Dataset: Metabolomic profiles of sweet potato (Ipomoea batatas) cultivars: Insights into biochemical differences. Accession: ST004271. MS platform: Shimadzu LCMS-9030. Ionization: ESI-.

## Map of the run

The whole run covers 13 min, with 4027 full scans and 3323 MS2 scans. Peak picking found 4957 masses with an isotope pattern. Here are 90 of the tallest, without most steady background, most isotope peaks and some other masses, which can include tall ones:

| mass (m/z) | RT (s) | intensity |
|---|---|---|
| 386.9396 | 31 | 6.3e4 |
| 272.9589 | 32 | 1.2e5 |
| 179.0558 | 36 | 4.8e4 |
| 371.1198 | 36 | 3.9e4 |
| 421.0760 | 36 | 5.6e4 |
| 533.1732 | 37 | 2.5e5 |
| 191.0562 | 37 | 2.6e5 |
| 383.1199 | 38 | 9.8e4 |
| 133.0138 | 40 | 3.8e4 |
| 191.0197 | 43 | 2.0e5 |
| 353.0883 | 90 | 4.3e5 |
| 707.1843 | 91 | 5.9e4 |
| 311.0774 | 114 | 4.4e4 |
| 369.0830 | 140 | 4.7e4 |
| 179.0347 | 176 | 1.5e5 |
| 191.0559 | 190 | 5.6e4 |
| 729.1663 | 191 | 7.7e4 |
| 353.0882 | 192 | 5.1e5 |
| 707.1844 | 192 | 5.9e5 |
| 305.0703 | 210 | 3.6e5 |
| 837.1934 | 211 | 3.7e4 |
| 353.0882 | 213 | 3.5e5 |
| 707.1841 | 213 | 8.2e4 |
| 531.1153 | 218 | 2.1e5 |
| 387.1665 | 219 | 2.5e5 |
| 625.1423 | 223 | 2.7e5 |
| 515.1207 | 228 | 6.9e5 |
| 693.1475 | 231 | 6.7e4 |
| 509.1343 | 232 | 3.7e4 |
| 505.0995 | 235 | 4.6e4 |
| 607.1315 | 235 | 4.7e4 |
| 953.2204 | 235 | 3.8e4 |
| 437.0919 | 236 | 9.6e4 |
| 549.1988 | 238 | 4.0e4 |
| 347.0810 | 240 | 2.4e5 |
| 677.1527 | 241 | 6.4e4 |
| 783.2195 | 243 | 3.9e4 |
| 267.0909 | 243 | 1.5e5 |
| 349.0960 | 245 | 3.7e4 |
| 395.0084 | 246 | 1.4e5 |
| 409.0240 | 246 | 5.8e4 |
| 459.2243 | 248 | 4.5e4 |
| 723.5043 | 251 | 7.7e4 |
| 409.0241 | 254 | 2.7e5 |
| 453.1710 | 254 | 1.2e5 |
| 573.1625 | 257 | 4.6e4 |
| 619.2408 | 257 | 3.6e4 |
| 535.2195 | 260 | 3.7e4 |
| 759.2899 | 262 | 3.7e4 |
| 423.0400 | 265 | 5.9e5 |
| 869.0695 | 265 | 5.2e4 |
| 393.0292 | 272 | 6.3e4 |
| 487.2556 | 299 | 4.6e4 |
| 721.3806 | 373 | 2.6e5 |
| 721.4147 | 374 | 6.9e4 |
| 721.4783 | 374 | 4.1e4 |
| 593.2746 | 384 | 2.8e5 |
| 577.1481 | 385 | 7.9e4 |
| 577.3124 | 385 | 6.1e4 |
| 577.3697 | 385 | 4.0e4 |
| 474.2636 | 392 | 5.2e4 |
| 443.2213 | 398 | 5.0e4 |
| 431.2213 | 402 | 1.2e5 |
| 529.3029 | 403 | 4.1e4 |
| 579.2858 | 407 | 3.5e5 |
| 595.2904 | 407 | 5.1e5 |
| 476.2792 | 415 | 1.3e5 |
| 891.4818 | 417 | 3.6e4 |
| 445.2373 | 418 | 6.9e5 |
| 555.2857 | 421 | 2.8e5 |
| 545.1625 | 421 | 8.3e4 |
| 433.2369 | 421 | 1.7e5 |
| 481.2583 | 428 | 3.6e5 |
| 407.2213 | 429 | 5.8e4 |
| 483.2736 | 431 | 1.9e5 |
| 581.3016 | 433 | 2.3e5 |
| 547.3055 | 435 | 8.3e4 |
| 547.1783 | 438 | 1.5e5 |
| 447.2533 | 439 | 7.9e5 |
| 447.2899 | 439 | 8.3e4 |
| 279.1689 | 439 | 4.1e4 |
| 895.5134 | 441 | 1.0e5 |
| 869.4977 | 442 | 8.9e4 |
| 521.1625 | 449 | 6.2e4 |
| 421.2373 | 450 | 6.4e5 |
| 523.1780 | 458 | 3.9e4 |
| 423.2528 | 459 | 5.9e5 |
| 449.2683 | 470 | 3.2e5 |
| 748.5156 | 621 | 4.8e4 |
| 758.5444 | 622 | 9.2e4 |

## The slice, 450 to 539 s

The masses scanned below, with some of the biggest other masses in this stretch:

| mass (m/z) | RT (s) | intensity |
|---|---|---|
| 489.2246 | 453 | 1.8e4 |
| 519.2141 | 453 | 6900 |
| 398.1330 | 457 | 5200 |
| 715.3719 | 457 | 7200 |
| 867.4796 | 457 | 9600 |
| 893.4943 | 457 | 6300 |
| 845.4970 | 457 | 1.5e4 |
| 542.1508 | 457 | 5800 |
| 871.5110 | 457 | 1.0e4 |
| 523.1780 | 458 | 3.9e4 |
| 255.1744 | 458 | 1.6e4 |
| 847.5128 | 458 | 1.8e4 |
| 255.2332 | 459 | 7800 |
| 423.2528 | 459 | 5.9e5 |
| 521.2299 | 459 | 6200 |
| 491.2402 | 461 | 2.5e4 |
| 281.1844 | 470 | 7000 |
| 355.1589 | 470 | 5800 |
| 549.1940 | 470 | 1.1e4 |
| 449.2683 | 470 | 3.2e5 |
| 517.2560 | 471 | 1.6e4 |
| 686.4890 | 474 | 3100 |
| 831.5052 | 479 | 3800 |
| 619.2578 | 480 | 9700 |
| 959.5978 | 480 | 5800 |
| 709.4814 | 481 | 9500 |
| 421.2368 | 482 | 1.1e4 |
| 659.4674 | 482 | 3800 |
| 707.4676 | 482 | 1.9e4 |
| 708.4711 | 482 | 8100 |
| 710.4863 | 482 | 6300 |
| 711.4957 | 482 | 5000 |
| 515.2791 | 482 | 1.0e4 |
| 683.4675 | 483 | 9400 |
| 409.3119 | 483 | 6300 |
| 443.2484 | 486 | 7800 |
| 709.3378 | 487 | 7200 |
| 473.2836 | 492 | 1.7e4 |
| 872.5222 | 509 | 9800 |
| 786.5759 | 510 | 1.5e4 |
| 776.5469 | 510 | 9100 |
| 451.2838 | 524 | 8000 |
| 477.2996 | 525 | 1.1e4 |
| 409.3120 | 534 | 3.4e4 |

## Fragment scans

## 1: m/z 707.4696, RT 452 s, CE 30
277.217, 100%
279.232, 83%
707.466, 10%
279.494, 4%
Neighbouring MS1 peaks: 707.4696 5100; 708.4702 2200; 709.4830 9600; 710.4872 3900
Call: Likely formula C40H69O8P ([M-H]-, ion C40H68O8P-). (p = 0.99). Class: Glycerophospholipids.
Peaks: 277.217 C18H29O2- | 279.232 C18H31O2- | 707.466 C40H68O8P- (precursor)
Chance of each structure for C40H69O8P [M-H]-: CCCCCC=CCC=CCC=CCCCCC(=O)OCC(COP(=O)(O)OC)OC(=O)CCCCCCCC=CCC=CCCCCC (in silico) 16% | other 84%

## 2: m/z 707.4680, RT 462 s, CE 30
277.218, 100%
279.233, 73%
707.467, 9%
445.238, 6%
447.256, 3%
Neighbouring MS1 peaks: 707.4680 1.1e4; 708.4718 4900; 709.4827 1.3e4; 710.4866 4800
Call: Likely formula C40H69O8P ([M-H]-, ion C40H68O8P-). (p = 0.98). Class: Glycerophospholipids.
Peaks: 277.218 C18H29O2- | 279.233 C18H31O2- | 707.467 C40H68O8P- (precursor)
Chance of each structure for C40H69O8P [M-H]-: CCCCCC=CCC=CCC=CCCCCC(=O)OCC(COP(=O)(O)OC)OC(=O)CCCCCCCC=CCC=CCCCCC (in silico) 16% | other 84%

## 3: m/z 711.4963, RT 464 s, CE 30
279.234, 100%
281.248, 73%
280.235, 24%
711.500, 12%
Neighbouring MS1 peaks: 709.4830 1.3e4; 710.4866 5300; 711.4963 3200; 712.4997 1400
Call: Likely formula C40H73O8P ([M-H]-, ion C40H72O8P-). (p = 0.99). Class: Glycerophospholipids.
Peaks: 279.234 C18H31O2- | 281.248 C18H33O2- | 711.500 C40H72O8P- (precursor)
Chance of each structure for C40H73O8P [M-H]-: CCCCCC=CCC=CCCCCCCCC(=O)OCC(COP(=O)(O)OC)OC(=O)CCCCCCCC=CCCCCCCCC (in silico) 10% | CCCCCC=CCC=CCCCCCCCCCC(=O)OC(COC(=O)CCCCCCCC=CCCCCCC)COP(=O)(O)OC 4% | CCCCCC=CCC=CCCCCCCCC(=O)OC(COC(=O)CCCCCCCC=CCCCCCCC)COP(=O)(O)OCC 3% | other 83%

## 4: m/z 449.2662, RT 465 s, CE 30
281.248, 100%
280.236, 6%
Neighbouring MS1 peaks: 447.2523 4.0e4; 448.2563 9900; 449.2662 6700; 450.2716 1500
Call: Likely formula C22H43O7P ([M-H]-, ion C22H42O7P-). (p = 0.93). Class: Glycerophospholipids. A better scan would help confirm this.
Peaks: 281.248 C18H33O2- (C4H9O5P lost)
Chance of each structure for C22H43O7P [M-H]-: CCCCCCCCC=CCCCCCCCC(=O)OCC(O)COP(=O)(O)OC 43% | CCCCCCCCC=CCCCCCCCC(=O)OC(CO)COP(=O)(O)OC 15% | (2-methoxy-3-phosphonooxypropyl) (Z)-octadec-9-enoate, CCCCCCCCC=CCCCCCCCC(=O)OCC(COP(=O)(O)O)OC 4% | other 38%

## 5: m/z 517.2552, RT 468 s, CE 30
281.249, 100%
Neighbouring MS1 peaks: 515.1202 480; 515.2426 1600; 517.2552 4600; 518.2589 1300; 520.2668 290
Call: Elutes with scan 4, and together they fit one molecule, C22H43O7P, as [M-H]- there and [M-H+HCOONa]- here. So this ion is probably C23H43NaO9P-.
Peaks: 281.249 C18H33O2-

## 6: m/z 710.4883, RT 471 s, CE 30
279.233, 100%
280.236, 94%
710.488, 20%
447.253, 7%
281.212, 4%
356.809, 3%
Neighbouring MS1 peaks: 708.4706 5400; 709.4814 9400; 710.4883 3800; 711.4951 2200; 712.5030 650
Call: Tentatively CCCCCC=CCC=CCCCCCCCC(=O)OCC(COP(=O)(O)OC)OC(=O)CCCCCCCC=CCC=CCCCCC or a related isomer (C40H71O8P, [M-H]-). (p = 0.67) Class: Glycerophospholipids. What was isolated is the M+1 isotope of that ion.

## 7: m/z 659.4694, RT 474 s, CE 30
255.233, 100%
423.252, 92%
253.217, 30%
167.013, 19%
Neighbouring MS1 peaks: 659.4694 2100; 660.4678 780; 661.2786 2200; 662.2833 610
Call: Tentatively CCCCCCC=CCCCCCCCC(=O)OC(COC(=O)CCCCCCCCCCCCCCC)COP(=O)(O)OC or a related isomer (C36H69O8P, [M-H]-). (p = 0.54). Class: Glycerophospholipids.
Peaks: 253.217 C16H29O2- | 255.233 C16H31O2- | 423.252 C20H40O7P-

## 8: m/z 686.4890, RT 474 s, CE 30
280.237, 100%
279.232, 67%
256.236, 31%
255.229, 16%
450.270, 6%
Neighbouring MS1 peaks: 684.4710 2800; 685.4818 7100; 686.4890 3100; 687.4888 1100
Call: Ion formula C38H70O8P-; adduct and structure open. What was isolated is the M+1 isotope of that ion.

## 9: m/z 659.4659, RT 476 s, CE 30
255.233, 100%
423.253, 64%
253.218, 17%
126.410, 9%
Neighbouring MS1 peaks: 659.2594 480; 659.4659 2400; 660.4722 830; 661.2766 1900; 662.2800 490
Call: Tentatively CCCCCCC=CCCCCCCCC(=O)OC(COC(=O)CCCCCCCCCCCCCCC)COP(=O)(O)OC or a related isomer (C36H69O8P, [M-H]-). (p = 0.54). Class: Glycerophospholipids.
Peaks: 255.233 C16H31O2- | 423.253 C20H40O7P-

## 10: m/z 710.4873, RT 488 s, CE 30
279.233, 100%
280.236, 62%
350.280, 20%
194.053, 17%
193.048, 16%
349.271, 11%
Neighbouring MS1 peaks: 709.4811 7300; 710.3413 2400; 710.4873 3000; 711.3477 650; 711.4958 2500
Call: Ion formula C40H70O8P-; adduct and structure open. What was isolated is the M+1 isotope of that ion.

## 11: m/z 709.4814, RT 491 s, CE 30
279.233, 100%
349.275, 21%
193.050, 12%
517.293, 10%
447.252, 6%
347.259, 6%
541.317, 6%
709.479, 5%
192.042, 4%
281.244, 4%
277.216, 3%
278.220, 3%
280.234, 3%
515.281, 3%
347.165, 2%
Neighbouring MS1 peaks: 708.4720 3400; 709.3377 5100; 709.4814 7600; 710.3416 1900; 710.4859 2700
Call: Likely formula C40H71O8P ([M-H]-, ion C40H70O8P-). (p = 0.86). Class: Glycerophospholipids.
Peaks: 193.050 C10H9O4- | 279.233 C18H31O2- | 347.259 C22H35O3- | 349.275 C22H37O3- | 447.252 C22H40O7P- | 517.293 C26H46O8P- (C14H24 lost) | 709.479 C40H70O8P- (precursor)

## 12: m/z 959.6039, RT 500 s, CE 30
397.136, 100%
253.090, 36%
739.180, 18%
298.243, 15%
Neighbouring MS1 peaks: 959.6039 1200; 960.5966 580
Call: Best ion formula, uncertain: C54H88O12P-. (p = 0.50)

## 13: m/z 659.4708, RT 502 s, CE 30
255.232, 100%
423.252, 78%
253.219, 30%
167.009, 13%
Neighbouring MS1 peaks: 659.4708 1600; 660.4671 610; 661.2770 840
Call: Tentatively CCCCCCC=CCCCCCCCC(=O)OC(COC(=O)CCCCCCCCCCCCCCC)COP(=O)(O)OC or a related isomer (C36H69O8P, [M-H]-). (p = 0.54). Class: Glycerophospholipids.
Peaks: 255.232 C16H31O2- | 423.252 C20H40O7P-

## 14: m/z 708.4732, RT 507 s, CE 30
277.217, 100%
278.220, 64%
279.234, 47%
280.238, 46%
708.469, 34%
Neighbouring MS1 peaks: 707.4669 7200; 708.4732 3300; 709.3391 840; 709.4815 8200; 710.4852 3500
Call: Ion formula C40H68O8P-; adduct and structure open. What was isolated is the M+1 isotope of that ion.

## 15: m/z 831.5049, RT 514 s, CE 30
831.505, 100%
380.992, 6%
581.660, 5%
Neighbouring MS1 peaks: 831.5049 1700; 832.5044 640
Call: Ion formula C43H76O13P-; adduct and structure open. A better scan would help confirm this.

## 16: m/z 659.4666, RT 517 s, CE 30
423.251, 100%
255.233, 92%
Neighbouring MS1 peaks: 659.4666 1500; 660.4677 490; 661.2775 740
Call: Tentatively CCCCCCC=CCCCCCCCC(=O)OC(COC(=O)CCCCCCCCCCCCCCC)COP(=O)(O)OC or a related isomer (C36H69O8P, [M-H]-). (p = 0.54). Class: Glycerophospholipids.
Peaks: 255.233 C16H31O2- | 423.251 C20H40O7P-

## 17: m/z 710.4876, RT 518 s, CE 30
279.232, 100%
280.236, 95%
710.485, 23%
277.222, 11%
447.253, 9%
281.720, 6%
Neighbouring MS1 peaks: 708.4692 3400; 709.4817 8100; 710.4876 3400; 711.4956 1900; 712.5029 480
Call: Ion formula C40H70O8P-; adduct and structure open. What was isolated is the M+1 isotope of that ion.

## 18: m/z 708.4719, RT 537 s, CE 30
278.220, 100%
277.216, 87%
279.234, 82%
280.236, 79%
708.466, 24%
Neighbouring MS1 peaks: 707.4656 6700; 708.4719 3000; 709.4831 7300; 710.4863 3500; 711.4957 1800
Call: Ion formula C40H68O8P-; adduct and structure open. What was isolated is the M+1 isotope of that ion.

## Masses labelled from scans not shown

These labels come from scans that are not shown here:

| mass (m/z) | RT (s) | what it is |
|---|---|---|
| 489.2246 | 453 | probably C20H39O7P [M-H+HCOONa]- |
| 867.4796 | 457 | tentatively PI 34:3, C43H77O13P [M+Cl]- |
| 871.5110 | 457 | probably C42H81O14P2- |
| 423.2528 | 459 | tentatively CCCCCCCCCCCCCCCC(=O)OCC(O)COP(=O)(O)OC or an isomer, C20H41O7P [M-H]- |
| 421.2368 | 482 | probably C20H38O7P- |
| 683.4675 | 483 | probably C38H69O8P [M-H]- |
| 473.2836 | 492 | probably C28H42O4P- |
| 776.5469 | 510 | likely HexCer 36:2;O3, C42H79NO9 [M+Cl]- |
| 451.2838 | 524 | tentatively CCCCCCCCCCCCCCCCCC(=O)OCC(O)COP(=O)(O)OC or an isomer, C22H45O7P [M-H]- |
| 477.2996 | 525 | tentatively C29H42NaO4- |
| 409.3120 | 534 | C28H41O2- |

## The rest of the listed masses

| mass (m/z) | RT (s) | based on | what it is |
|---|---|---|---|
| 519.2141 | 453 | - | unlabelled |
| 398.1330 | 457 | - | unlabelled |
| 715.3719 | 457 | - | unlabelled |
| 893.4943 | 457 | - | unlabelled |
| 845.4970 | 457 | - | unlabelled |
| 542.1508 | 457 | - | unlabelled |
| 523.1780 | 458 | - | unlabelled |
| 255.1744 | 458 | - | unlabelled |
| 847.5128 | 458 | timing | probably [2M-H]- of the molecule that gives 423.2528 (tentatively CCCCCCCCCCCCCCCC(=O)OCC(O)COP(=O)(O)OC or an isomer) |
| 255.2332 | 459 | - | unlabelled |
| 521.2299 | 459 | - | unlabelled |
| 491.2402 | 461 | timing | probably [M-H+HCOONa]- of the molecule that gives 423.2528 (tentatively CCCCCCCCCCCCCCCC(=O)OCC(O)COP(=O)(O)OC or an isomer) |
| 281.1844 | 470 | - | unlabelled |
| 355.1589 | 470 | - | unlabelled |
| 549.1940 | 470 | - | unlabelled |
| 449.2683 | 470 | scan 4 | probably C22H43O7P [M-H]- |
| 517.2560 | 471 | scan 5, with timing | probably [M-H+HCOONa]- of the molecule that gives 449.2683 (C22H43O7P) |
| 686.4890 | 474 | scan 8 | perhaps an isotope peak of C38H70O8P- |
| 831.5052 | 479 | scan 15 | probably C43H76O13P- |
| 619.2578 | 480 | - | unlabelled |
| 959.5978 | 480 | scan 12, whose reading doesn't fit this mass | unlabelled |
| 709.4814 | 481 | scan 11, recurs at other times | probably C40H71O8P [M-H]- (perhaps background, or a peak's tail) |
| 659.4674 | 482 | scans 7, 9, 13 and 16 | tentatively CCCCCCC=CCCCCCCCC(=O)OC(COC(=O)CCCCCCCCCCCCCCC)COP(=O)(O)OC or an isomer, C36H69O8P [M-H]- |
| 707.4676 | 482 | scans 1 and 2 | probably C40H69O8P [M-H]- |
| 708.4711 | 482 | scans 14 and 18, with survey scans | probably an isotope peak of 707.4676 |
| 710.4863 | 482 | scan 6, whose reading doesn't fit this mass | unlabelled |
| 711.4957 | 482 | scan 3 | probably C40H73O8P [M-H]- |
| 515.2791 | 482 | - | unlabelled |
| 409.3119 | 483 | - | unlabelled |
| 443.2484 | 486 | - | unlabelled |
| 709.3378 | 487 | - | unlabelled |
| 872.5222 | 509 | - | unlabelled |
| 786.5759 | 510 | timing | probably [M+HCOO]- of the molecule that gives 776.5469 (likely HexCer 36:2;O3) |

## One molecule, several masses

- At 459 s, 3 masses probably come from one molecule, tentatively CCCCCCCCCCCCCCCC(=O)OCC(O)COP(=O)(O)OC or an isomer (C20H41O7P): 423.2528 [M-H]-, 491.2402 [M-H+HCOONa]- and 847.5128 [2M-H]-.
- At 470 s, 2 masses probably come from one molecule, C22H43O7P: 449.2683 [M-H]- and 517.2560 [M-H+HCOONa]-.
- At 510 s, 2 masses probably come from one molecule, likely HexCer 36:2;O3 (C42H79NO9): 776.5469 [M+Cl]- and 786.5759 [M+HCOO]-.